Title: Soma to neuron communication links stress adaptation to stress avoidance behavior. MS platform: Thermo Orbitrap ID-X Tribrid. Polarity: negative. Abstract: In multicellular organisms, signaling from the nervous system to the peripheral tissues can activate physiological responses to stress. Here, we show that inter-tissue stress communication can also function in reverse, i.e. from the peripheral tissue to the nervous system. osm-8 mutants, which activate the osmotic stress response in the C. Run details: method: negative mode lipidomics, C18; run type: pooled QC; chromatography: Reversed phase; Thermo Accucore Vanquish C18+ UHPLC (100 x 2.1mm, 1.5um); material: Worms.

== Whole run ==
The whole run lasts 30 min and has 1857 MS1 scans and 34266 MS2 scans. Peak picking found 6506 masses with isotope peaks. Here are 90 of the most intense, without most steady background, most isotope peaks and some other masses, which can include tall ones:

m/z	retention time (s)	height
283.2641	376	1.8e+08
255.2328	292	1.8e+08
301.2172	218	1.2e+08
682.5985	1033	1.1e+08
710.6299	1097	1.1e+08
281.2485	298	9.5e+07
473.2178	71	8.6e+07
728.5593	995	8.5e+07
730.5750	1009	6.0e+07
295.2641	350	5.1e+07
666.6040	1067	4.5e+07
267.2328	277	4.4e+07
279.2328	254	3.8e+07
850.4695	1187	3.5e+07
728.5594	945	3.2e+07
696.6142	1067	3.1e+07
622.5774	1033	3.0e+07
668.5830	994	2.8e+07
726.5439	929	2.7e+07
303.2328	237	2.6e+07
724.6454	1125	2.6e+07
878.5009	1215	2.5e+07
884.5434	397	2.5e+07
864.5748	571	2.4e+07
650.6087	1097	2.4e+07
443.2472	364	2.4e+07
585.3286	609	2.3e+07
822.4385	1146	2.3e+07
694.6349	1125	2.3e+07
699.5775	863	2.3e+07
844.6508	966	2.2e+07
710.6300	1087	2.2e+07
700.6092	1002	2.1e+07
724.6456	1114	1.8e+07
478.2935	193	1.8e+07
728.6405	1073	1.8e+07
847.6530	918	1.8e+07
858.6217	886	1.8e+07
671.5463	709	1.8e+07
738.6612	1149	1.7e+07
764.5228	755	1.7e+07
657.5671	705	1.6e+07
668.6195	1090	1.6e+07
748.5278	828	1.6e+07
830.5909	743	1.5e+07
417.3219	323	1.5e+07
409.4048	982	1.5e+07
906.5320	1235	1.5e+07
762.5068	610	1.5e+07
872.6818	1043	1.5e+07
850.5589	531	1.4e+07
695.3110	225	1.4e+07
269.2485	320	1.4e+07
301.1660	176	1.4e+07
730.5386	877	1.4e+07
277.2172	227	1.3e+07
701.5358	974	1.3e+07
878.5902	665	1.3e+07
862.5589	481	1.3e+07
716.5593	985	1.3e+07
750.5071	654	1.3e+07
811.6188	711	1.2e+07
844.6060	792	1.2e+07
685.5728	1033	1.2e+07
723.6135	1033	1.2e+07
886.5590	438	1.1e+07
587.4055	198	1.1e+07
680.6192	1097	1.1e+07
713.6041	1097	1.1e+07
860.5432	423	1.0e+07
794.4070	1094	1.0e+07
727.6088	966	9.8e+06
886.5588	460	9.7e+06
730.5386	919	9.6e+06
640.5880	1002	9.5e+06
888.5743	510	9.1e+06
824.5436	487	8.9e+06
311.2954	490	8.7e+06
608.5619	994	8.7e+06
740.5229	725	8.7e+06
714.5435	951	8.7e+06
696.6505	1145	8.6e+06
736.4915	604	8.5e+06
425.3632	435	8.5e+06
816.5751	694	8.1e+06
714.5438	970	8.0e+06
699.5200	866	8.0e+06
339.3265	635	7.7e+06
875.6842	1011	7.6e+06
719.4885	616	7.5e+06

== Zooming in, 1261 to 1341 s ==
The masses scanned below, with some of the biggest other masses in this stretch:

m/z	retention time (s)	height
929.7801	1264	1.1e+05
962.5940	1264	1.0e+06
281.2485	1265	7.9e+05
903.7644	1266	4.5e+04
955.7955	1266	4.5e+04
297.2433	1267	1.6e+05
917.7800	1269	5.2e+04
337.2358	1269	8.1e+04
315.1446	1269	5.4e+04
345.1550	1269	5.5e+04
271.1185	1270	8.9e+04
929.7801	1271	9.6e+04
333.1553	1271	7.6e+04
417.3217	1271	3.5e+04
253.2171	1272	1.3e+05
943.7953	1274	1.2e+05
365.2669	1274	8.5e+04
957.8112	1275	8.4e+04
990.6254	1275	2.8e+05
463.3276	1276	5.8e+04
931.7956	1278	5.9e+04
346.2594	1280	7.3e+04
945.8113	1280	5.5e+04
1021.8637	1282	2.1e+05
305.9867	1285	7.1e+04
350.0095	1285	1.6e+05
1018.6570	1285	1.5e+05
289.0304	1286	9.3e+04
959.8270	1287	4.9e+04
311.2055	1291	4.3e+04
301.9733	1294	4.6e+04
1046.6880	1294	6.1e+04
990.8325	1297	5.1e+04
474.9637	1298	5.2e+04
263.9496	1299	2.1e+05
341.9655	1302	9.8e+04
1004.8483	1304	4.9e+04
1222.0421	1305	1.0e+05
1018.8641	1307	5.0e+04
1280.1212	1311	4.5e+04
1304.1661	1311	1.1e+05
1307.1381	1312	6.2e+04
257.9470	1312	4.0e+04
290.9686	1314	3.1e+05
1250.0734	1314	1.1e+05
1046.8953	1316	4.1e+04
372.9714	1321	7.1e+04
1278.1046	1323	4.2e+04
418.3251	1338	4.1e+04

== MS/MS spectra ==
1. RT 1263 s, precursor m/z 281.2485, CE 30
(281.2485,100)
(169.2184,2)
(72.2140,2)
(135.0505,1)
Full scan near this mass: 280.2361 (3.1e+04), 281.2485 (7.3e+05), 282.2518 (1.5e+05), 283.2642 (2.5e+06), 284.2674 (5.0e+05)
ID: Best ion formula, uncertain: C18H33O2-. This scan alone may not settle the call.

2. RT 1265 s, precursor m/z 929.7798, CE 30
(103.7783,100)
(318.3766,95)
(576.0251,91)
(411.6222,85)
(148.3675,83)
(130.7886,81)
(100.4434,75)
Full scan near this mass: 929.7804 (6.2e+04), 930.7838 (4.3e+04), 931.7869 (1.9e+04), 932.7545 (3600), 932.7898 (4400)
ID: Ion formula C58H105O8-; adduct and structure open. This scan alone may not settle the call. Much of the strong signal is not assigned to this ion.

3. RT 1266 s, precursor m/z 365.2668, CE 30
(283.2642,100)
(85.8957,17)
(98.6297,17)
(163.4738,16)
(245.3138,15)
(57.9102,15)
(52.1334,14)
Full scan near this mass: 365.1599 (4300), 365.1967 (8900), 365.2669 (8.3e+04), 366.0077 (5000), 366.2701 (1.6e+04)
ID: Best ion formula, uncertain: C20H38NaO4-. Another ion of the same compound would help confirm this.
Peaks: 283.2642 = C18H35O2-

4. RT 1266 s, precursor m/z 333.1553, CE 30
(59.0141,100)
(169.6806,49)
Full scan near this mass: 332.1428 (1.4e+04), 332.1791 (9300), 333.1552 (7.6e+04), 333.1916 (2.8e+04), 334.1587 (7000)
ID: Best ion formula, uncertain: C15H25O8-. This scan alone may not settle the call.
Peaks: 59.0141 = C2H3O2-

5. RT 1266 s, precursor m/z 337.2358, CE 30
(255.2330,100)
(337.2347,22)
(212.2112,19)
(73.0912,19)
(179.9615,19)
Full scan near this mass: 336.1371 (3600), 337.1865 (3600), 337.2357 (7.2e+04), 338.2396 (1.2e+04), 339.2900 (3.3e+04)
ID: Likely formula C17H34O2 ([M-H+HCOONa]-, ion C18H34NaO4-). Another ion of the same compound would help confirm this.
Peaks: 337.2347 = precursor; 255.2330 = C16H31O2-

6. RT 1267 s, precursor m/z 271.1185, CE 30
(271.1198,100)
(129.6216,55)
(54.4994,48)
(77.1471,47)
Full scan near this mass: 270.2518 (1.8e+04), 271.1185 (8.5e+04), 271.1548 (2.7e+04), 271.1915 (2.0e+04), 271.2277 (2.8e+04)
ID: Ion formula C13H19O6-; adduct and structure open. This scan alone may not settle the call.

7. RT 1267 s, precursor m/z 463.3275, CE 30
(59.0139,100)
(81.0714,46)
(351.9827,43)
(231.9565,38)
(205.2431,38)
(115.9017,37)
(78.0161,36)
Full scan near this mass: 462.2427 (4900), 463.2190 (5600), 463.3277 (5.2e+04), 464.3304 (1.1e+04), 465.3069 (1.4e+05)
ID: Ion formula C24H47O8-; adduct and structure open. Another ion of the same compound would help confirm this. Much of the strong signal is not assigned to this ion.

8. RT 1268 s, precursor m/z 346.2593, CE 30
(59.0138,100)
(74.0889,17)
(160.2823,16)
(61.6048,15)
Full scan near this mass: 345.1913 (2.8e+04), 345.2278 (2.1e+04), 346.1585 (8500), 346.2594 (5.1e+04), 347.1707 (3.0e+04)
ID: Ion formula C18H36NO5-; adduct and structure open.
Peaks: 59.0138 = C2H3O2-

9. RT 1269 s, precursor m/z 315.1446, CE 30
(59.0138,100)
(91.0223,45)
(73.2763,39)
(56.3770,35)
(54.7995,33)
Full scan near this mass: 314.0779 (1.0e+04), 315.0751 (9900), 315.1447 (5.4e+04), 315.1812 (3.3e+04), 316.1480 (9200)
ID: Ion formula C15H23O7-; adduct and structure open. Another ion of the same compound would help confirm this. Much of the strong signal is not assigned to this ion. The spectrum may be mixed.

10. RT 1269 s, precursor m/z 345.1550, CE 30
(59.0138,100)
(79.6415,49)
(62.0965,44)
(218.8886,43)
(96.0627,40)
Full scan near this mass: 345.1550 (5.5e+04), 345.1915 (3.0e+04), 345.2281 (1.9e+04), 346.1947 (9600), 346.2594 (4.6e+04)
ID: Best ion formula, uncertain: C16H25O8-. Much of the strong signal is not assigned to this ion. The spectrum may be mixed.

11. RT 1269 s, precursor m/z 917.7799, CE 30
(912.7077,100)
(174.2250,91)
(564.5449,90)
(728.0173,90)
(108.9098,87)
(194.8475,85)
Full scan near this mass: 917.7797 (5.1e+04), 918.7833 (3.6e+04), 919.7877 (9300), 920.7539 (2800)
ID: Best ion formula, uncertain: C57H105O8-. This scan alone may not settle the call. Much of the strong signal is not assigned to this ion.

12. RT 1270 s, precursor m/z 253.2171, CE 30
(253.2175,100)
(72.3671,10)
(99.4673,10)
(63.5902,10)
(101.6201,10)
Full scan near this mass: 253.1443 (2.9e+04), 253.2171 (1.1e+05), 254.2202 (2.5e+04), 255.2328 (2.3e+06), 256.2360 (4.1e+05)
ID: Best ion formula, uncertain: C16H29O2-. This scan alone may not settle the call.

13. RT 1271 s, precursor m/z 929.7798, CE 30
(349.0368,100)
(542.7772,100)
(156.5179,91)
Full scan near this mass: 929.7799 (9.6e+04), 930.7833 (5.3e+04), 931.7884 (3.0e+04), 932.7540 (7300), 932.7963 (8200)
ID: Best ion formula, uncertain: C58H105O8-. This scan alone may not settle the call. Much of the strong signal is not assigned to this ion.

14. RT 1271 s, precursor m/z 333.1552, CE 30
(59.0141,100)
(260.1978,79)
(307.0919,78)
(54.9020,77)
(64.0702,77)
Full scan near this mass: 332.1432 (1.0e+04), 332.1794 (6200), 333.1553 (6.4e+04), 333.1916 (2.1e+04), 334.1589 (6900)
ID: Ion formula C15H25O8-; adduct and structure open. This scan alone may not settle the call. Much of the strong signal is not assigned to this ion.

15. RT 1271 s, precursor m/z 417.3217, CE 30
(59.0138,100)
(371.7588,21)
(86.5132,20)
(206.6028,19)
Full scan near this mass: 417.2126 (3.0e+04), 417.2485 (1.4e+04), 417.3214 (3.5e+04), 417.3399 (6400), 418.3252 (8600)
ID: Ion formula C23H45O6-; adduct and structure open. This scan alone may not settle the call. The spectrum may be mixed.
Peaks: 59.0138 = C2H3O2-

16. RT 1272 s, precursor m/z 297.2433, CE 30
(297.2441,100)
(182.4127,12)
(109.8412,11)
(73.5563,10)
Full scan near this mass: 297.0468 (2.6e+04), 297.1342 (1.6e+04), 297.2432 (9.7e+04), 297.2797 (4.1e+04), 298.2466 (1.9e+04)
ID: Ion formula C18H33O3-; adduct and structure open. This scan alone may not settle the call. The spectrum may be mixed.

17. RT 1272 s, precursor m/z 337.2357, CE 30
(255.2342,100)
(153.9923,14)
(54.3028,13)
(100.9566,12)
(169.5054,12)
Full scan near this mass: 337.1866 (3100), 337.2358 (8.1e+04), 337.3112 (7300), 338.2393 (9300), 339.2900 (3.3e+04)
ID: Best ion formula, uncertain: C18H34NaO4-. Another ion of the same compound would help confirm this.

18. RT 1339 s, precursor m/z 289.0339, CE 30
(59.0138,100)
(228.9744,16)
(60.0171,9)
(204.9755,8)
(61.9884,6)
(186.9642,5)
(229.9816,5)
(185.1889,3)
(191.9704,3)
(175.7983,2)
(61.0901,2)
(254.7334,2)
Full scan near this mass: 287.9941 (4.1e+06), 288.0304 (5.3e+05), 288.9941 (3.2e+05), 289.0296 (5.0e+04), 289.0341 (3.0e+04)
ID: Formula candidates: C8H10N4O6P- 0.14. The spectrum may be mixed.

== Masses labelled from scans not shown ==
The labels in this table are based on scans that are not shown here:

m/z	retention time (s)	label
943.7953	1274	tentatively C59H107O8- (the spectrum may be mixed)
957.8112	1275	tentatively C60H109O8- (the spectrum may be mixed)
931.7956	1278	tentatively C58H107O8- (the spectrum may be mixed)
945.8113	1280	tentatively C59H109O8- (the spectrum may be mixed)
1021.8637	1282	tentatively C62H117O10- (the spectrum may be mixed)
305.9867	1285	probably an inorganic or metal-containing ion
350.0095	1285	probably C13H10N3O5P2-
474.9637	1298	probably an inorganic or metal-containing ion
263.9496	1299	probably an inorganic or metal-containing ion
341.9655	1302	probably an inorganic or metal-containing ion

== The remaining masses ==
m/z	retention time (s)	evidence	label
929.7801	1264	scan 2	probably C58H105O8- (the spectrum may be mixed)
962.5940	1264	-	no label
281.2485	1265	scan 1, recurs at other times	tentatively C18H33O2- (perhaps background, or a peak's tail)
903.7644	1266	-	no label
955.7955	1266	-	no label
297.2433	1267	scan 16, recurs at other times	probably C18H33O3- (the spectrum may be mixed) (perhaps background, or a peak's tail)
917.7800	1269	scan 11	tentatively C57H105O8- (the spectrum may be mixed)
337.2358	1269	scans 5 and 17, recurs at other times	probably C17H34O2 [M-H+HCOONa]- (perhaps background, or a peak's tail)
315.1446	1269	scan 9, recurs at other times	probably C15H23O7- (the spectrum may be mixed) (perhaps background, or a peak's tail)
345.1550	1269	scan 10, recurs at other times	tentatively C16H25O8- (the spectrum may be mixed) (perhaps background, or a peak's tail)
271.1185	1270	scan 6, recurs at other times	probably C13H19O6- (perhaps background, or a peak's tail)
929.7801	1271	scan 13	tentatively C58H105O8- (the spectrum may be mixed)
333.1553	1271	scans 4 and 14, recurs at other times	tentatively C15H25O8- (perhaps background, or a peak's tail)
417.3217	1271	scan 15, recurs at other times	probably C23H45O6- (the spectrum may be mixed) (perhaps background, or a peak's tail)
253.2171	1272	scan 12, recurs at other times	tentatively C16H29O2- (perhaps background, or a peak's tail)
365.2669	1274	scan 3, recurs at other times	tentatively C20H38NaO4- (perhaps background, or a peak's tail)
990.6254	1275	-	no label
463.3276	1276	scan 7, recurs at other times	probably C24H47O8- (the spectrum may be mixed) (perhaps background, or a peak's tail)
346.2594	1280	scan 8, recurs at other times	C18H36NO5- (perhaps background, or a peak's tail)
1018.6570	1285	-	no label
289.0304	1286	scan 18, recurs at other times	no label (perhaps background, or a peak's tail)
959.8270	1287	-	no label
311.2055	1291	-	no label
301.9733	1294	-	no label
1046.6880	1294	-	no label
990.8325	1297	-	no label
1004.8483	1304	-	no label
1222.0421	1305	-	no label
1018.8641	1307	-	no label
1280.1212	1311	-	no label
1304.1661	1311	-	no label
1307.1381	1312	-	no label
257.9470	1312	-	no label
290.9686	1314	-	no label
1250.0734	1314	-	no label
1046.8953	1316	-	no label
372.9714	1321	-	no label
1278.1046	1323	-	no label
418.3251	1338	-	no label